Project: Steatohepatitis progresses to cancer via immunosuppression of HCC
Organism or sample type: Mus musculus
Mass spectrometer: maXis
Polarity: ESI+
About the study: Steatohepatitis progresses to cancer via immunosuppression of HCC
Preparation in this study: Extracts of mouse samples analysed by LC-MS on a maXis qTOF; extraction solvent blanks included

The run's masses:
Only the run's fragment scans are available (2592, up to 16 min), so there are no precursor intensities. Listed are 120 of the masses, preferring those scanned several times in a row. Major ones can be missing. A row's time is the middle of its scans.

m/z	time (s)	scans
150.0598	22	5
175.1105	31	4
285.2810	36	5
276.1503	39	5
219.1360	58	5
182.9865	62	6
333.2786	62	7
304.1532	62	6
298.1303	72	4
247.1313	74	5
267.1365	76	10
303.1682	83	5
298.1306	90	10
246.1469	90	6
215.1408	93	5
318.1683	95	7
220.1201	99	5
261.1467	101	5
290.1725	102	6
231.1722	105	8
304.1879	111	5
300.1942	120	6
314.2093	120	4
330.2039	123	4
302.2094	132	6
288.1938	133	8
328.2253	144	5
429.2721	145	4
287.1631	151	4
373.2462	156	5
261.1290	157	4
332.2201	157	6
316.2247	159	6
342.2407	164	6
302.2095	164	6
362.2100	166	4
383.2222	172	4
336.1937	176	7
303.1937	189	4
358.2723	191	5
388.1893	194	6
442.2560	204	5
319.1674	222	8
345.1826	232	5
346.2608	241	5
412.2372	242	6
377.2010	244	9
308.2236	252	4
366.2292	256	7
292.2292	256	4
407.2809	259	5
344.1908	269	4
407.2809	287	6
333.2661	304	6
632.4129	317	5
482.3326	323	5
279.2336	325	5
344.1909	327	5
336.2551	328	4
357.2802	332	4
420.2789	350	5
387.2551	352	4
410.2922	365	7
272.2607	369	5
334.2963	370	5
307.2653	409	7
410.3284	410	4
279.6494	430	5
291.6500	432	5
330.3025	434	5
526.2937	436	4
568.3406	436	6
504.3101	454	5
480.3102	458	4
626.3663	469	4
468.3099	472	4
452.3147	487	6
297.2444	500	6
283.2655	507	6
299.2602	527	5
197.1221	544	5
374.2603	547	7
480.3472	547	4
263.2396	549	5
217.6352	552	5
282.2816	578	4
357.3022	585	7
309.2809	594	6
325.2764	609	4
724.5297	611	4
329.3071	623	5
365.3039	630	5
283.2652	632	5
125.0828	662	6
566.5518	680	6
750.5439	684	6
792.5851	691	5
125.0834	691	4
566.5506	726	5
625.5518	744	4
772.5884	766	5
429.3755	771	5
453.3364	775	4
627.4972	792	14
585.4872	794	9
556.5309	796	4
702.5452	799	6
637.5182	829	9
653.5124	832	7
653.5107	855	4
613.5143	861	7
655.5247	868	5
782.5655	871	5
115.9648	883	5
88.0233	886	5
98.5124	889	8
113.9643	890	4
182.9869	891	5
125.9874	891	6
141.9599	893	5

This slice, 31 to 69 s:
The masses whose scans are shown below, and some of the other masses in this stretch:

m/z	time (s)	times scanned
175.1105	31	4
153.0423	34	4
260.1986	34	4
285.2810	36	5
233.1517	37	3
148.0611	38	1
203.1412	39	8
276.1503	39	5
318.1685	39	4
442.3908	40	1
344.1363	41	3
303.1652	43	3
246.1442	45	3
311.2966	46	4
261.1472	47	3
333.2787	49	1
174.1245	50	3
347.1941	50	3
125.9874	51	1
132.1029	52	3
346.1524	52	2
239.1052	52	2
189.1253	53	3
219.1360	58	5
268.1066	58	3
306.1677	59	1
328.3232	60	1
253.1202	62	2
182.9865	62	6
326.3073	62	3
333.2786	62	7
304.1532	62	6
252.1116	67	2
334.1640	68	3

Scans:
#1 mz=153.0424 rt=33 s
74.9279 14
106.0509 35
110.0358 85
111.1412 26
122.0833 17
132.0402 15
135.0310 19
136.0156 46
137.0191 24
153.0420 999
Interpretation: C5H5N4O2+; most likely C5H4N4O2 as [M+H]+. No structure assigned. (p = 0.86).
Ranked candidates for C5H4N4O2 [M+H]+:
  Oxypurinol, O=c1nc2[nH][nH]cc-2c(=O)[nH]1, p=0.49
  none of these, p=0.51

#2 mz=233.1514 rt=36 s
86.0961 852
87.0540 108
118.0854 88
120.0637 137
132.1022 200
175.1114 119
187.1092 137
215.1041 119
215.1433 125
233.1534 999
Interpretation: Tentative composition C10H21N2O4+. (p = 0.53) Likely class: Carboxylic acids and derivatives.

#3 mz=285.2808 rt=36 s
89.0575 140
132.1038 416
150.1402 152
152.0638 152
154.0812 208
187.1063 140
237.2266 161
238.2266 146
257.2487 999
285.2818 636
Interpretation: [M+H]+ of C18H36O2; a weak lead is ethyl hexadecanoate, CCCCCCCCCCCCCCCC(=O)OCC or something close to it.

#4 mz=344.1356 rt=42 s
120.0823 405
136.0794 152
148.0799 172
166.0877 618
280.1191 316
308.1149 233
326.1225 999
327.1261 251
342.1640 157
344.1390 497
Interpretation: C15H22NO8+; most likely C15H21NO8 as [M+H]+. No structure assigned. A better scan would help confirm this. (p = 0.83).
Ranked candidates for C15H21NO8 [M+H]+:
  N-(1-deoxy-fructopyranos-1-yl)-tyrosine betaine, O=C(O)C(Cc1ccc(O)cc1)NCC1(O)OCC(O)C(O)C1O, p=0.21
  N-Fructosyl tyrosine, O=C(O)C(Cc1ccc(O)cc1)NCC1(O)OC(CO)C(O)C1O, p=0.14
  none of these, p=0.65

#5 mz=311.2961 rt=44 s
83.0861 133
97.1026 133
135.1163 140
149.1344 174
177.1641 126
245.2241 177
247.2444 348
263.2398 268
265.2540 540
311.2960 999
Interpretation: Probably FA 18:1 ethyl ester, C20H38O2, as [M+H]+. (p = 0.90)

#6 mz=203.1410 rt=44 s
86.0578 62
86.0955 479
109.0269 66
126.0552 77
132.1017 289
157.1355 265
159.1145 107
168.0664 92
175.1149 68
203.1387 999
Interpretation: C9H19N2O3+; most likely C9H18N2O3 as [M+H]+. No structure assigned. (p = 0.77). Likely class: Carboxylic acids and derivatives.
Ranked candidates for C9H18N2O3 [M+H]+:
  Ala-Ile, CCC(C)C(NC(=O)C(C)N)C(=O)O, p=0.44
  Ala-Leu, CC(C)CC(NC(=O)C(C)N)C(=O)O, p=0.07
  none of these, p=0.49

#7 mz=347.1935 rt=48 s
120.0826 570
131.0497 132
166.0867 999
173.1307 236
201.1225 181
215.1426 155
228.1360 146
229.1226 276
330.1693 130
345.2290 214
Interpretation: Tentative composition C19H27N2O4+. (p = 0.56)

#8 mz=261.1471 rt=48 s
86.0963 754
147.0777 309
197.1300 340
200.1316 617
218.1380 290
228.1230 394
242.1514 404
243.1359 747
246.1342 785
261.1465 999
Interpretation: Tentative composition C11H21N2O5+. (p = 0.56)

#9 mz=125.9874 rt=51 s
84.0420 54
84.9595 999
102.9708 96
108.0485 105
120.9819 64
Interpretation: Likely calcium adduct ion: CaC3H4NO2+. (p = 0.65)

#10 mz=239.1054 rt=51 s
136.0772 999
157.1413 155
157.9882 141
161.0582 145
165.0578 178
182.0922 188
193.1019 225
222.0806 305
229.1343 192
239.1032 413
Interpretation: Tentative composition C11H15N2O4+. A better scan would help confirm this.

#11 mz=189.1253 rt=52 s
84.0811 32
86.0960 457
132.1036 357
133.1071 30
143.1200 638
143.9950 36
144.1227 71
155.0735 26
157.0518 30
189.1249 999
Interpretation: Likely Gly-Leu, CC(C)CC(NC(=O)CN)C(=O)O or a close isomer (C8H16N2O3, [M+H]+). (p = 0.79) Likely class: Carboxylic acids and derivatives.

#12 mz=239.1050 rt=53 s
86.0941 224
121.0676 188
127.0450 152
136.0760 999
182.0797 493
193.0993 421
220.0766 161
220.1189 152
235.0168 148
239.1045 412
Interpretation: [M+H]+ of C11H14N2O4; a weak lead is Gly-Tyr, NCC(=O)NC(Cc1ccc(O)cc1)C(=O)O or something close to it.

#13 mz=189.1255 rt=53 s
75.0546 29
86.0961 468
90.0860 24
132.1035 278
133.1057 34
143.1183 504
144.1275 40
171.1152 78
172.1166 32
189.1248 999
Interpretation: Likely Gly-Leu, CC(C)CC(NC(=O)CN)C(=O)O or a close isomer (C8H16N2O3, [M+H]+). (p = 0.79) Likely class: Carboxylic acids and derivatives.

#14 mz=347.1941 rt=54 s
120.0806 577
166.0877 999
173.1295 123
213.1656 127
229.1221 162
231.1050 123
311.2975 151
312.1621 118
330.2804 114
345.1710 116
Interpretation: Tentative composition C14H27N4O6+. A better scan would help confirm this. (p = 0.75).
Ranked candidates for C14H26N4O6 [M+H]+:
  Ser-Ile-Gln, CCC(C)C(NC(=O)C(N)CO)C(=O)NC(CCC(N)=O)C(=O)O, p=0.05
  Leu-Ser-Gln, CC(C)CC(N)C(=O)NC(CO)C(=O)NC(CCC(N)=O)C(=O)O, p=0.04
  Ser-Leu-Gln, CC(C)CC(NC(=O)C(N)CO)C(=O)NC(CCC(N)=O)C(=O)O, p=0.04
  CC(C)CC(NC(=O)C(N)CO)C(=O)NC(CCC(=O)O)C(N)=O (in silico), p=0.03
  none of these, p=0.84

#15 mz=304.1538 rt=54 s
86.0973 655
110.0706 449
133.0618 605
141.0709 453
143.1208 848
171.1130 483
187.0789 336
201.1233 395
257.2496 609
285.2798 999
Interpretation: Tentative composition C12H22N3O6+. A better scan would help confirm this. (p = 0.56).
Ranked candidates for C12H21N3O6 [M+H]+:
  Glu-Gly-Val, CC(C)C(NC(=O)CNC(=O)C(N)CCC(=O)O)C(=O)O, p=0.11
  none of these, p=0.89

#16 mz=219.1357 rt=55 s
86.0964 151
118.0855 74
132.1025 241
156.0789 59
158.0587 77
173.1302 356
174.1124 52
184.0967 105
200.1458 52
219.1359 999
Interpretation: Tentative composition C9H19N2O4+. (p = 0.80). Likely class: Carboxylic acids and derivatives.
Ranked candidates for C9H18N2O4 [M+H]+:
  Serylleucine, CC(C)CC(NC(=O)C(N)CO)C(=O)O, p=0.14
  CC(C)CC(NC(=O)C(O)CN)C(=O)O, p=0.12
  Ser-Ile, CCC(C)C(NC(=O)C(N)CO)C(=O)O, p=0.04
  none of these, p=0.70

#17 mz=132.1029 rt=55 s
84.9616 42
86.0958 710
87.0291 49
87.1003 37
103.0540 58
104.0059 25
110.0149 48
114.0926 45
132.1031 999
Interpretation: [M+H]+ of C6H13NO2; a weak lead is Leucine, CC(C)CC(N)C(=O)O or something close to it. (p = 0.59). Likely class: Carboxylic acids and derivatives.
Ranked candidates for C6H13NO2 [M+H]+:
  Leucine, CC(C)CC(N)C(=O)O, p=0.29
  Isoleucine, CCC(C)C(N)C(=O)O, p=0.05
  none of these, p=0.66

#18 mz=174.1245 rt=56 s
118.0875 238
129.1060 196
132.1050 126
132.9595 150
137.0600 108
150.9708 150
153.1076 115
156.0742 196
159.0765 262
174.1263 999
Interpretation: Tentative composition C7H16N3O2+. A better scan would help confirm this.

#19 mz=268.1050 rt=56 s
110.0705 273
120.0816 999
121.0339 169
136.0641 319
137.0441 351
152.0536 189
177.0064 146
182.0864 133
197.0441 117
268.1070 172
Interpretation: C10H14N5O4+; most likely C10H13N5O4 as [M+H]+. No structure assigned. A better scan would help confirm this. (p = 0.75).
Ranked candidates for C10H13N5O4 [M+H]+:
  Nc1nc(=O)c2ncn(C3OC(CO)CC3O)c2[nH]1, p=0.12
  Oxetanocin G, N=c1nc(O)c2ncn(C3OC(CO)C3CO)c2[nH]1, p=0.06
  2'-Deoxyguanosine, N=c1nc(O)c2ncn(C3CC(O)C(CO)O3)c2[nH]1, p=0.03
  none of these, p=0.79

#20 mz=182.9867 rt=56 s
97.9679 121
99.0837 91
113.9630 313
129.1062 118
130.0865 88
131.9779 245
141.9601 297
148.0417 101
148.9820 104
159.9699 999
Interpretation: Likely inorganic or metal-containing ion. (p = 0.80)

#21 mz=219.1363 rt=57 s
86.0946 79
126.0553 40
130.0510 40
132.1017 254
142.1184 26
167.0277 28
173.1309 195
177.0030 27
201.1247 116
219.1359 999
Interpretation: [M+H]+ of C9H18N2O4; a weak lead is Serylleucine, CC(C)CC(NC(=O)C(N)CO)C(=O)O or something close to it. (p = 0.56).
Ranked candidates for C9H18N2O4 [M+H]+:
  Serylleucine, CC(C)CC(NC(=O)C(N)CO)C(=O)O, p=0.23
  CC(C)CC(NC(=O)C(O)CN)C(=O)O, p=0.04
  none of these, p=0.73

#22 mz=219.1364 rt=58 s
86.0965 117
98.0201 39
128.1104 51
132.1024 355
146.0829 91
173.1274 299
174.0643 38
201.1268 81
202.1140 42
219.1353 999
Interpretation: [M+H]+ of C9H18N2O4; a weak lead is Serylleucine, CC(C)CC(NC(=O)C(N)CO)C(=O)O or something close to it. A better scan would help confirm this. (p = 0.69).
Ranked candidates for C9H18N2O4 [M+H]+:
  Serylleucine, CC(C)CC(NC(=O)C(N)CO)C(=O)O, p=0.32
  CC(C)CC(NC(=O)C(O)CN)C(=O)O, p=0.07
  Ser-Ile, CCC(C)C(NC(=O)C(N)CO)C(=O)O, p=0.03
  none of these, p=0.58

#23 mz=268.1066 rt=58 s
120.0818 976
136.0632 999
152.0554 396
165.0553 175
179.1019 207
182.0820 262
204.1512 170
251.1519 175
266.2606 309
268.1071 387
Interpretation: C10H14N5O4+; most likely C10H13N5O4 as [M+H]+. No structure assigned. A better scan would help confirm this. (p = 0.76).
Ranked candidates for C10H13N5O4 [M+H]+:
  2'-Deoxyguanosine, N=c1nc(O)c2ncn(C3CC(O)C(CO)O3)c2[nH]1, p=0.08
  Oxetanocin G, N=c1nc(O)c2ncn(C3OC(CO)C3CO)c2[nH]1, p=0.06
  none of these, p=0.86

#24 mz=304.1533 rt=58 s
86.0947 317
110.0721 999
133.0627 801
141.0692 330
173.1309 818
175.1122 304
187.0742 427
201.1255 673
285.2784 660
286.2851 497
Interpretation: Tentative composition C12H22N3O6+. A better scan would help confirm this. (p = 0.63).
Ranked candidates for C12H21N3O6 [M+H]+:
  Glu-Gly-Val, CC(C)C(NC(=O)CNC(=O)C(N)CCC(=O)O)C(=O)O, p=0.11
  none of these, p=0.89

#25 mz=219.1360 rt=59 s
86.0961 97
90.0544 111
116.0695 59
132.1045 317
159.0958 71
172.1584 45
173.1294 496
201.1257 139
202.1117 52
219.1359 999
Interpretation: Likely Serylleucine, CC(C)CC(NC(=O)C(N)CO)C(=O)O or a close isomer (C9H18N2O4, [M+H]+). (p = 0.74). Likely class: Carboxylic acids and derivatives.
Ranked candidates for C9H18N2O4 [M+H]+:
  Serylleucine, CC(C)CC(NC(=O)C(N)CO)C(=O)O, p=0.45
  CC(C)CC(NC(=O)C(O)CN)C(=O)O, p=0.09
  Ser-Ile, CCC(C)C(NC(=O)C(N)CO)C(=O)O, p=0.04
  none of these, p=0.42

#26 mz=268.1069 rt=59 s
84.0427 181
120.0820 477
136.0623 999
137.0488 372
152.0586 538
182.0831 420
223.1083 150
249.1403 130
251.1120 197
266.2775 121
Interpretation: C10H14N5O4+; most likely C10H13N5O4 as [M+H]+. No structure assigned. A better scan would help confirm this. (p = 0.71)

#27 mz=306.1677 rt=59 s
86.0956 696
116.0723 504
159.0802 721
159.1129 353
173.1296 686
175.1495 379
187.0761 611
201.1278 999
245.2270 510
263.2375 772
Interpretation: Tentative composition C12H24N3O6+. A better scan would help confirm this. (p = 0.72).
Ranked candidates for C12H23N3O6 [M+H]+:
  Ser-Leu-Ser, CC(C)CC(NC(=O)C(N)CO)C(=O)NC(CO)C(=O)O, p=0.09
  Leu-Ser-Ser, CC(C)CC(N)C(=O)NC(CO)C(=O)NC(CO)C(=O)O, p=0.08
  Thr-Val-Ser, CC(C)C(NC(=O)C(N)C(C)O)C(=O)NC(CO)C(=O)O, p=0.07
  Ser-Ile-Ser, CCC(C)C(NC(=O)C(N)CO)C(=O)NC(CO)C(=O)O, p=0.06
  Ile-Ser-Ser, CCC(C)C(N)C(=O)NC(CO)C(=O)NC(CO)C(=O)O, p=0.03
  none of these, p=0.67

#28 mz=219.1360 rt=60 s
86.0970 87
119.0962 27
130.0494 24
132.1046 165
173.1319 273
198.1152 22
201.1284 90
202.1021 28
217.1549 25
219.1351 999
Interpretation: Tentative composition C9H19N2O4+.

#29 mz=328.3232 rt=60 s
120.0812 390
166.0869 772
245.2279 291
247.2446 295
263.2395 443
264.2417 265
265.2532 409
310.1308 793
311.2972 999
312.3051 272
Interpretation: C20H42NO2+; most likely C20H38O2 as [M+NH4]+. No structure assigned.

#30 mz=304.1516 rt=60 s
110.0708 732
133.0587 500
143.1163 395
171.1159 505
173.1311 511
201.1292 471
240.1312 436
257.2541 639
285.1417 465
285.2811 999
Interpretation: Tentative composition C12H22N3O6+. A better scan would help confirm this.

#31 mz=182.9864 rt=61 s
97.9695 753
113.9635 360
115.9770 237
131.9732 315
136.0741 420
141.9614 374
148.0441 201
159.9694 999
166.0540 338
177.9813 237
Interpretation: Likely inorganic or metal-containing ion. A better scan would help confirm this. (p = 0.66)

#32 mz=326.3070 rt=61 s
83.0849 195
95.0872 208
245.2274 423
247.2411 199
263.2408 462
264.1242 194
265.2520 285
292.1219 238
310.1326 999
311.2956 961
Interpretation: Tentative composition C20H40NO2+.

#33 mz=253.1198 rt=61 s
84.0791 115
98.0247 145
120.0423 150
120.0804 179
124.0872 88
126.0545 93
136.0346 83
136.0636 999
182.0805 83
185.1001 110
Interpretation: Tentative composition C12H17N2O4+. A better scan would help confirm this. (p = 0.84)

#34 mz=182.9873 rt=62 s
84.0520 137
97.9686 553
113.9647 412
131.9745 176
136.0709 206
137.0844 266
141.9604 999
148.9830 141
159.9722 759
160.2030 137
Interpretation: Likely inorganic or metal-containing ion. (p = 0.80)

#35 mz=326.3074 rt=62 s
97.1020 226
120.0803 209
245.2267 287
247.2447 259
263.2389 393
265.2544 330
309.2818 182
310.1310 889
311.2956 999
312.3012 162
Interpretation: Tentative composition C20H40NO2+. (p = 0.79)

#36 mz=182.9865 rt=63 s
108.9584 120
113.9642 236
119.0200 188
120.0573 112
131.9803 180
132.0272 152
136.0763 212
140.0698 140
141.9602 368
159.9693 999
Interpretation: Likely inorganic or metal-containing ion. A better scan would help confirm this. (p = 0.78)

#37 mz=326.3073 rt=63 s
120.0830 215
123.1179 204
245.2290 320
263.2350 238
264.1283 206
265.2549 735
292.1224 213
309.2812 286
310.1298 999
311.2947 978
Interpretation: Tentative composition C20H40NO2+.

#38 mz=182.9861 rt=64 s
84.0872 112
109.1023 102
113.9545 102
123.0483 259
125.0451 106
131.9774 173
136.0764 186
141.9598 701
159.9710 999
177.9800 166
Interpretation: Likely inorganic or metal-containing ion. (p = 0.80)

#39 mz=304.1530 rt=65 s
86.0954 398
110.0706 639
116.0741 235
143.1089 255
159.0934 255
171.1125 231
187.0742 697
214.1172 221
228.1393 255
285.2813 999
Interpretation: Tentative composition C12H22N3O6+. A better scan would help confirm this. (p = 0.73).
Ranked candidates for C12H21N3O6 [M+H]+:
  Glu-Gly-Val, CC(C)C(NC(=O)CNC(=O)C(N)CCC(=O)O)C(=O)O, p=0.13
  none of these, p=0.87

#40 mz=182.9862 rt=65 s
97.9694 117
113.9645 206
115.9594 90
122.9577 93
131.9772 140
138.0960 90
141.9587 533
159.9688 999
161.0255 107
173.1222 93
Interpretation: Likely inorganic or metal-containing ion. (p = 0.80)

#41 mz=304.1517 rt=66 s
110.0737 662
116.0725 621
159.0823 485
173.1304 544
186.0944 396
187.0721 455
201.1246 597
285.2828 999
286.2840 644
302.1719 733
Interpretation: Tentative composition C12H22N3O6+. A better scan would help confirm this.

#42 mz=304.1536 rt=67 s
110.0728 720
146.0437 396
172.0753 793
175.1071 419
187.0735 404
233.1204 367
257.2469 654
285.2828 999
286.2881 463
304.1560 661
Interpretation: Tentative composition C12H22N3O6+. A better scan would help confirm this.

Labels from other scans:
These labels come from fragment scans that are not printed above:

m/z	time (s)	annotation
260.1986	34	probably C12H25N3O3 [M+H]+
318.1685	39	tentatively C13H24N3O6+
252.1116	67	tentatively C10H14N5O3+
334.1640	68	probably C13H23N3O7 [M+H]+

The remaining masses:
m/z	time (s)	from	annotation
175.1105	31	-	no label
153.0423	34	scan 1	probably C5H4N4O2 [M+H]+
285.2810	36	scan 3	tentatively ethyl hexadecanoate or an isomer, C18H36O2 [M+H]+
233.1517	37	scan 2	tentatively C10H21N2O4+
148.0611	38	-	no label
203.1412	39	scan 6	probably C9H18N2O3 [M+H]+
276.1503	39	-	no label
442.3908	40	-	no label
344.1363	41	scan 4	probably C15H21NO8 [M+H]+
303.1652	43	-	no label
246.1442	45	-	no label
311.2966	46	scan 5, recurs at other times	likely FA 18:1 ethyl ester, C20H38O2 [M+H]+ (perhaps background, or a peak's tail)
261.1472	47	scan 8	tentatively C11H21N2O5+
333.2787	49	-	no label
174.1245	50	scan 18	tentatively C7H16N3O2+
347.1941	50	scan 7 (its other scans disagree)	tentatively C19H27N2O4+
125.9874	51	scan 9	probably a calcium adduct ion
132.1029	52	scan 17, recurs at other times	tentatively Leucine or an isomer, C6H13NO2 [M+H]+ (perhaps background, or a peak's tail)
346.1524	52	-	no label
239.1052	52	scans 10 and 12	tentatively Gly-Tyr or an isomer, C11H14N2O4 [M+H]+
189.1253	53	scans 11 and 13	likely Gly-Leu or an isomer, C8H16N2O3 [M+H]+
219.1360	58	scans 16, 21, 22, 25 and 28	likely Serylleucine or an isomer, C9H18N2O4 [M+H]+
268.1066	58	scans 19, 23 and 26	probably C10H13N5O4 [M+H]+
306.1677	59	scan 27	tentatively C12H24N3O6+
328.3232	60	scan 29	probably C20H38O2 [M+NH4]+
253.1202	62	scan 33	tentatively C12H17N2O4+
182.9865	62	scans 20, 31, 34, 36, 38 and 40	probably an inorganic or metal-containing ion
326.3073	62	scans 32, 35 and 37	tentatively C20H40NO2+
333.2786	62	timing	probably [M+Na]+ of the molecule that gives 328.3232 (C20H38O2)
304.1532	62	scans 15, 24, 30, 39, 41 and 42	tentatively C12H22N3O6+

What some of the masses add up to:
- At 60 s, 2 masses probably come from one molecule, C20H38O2: 328.3232 [M+NH4]+ and 333.2786 [M+Na]+.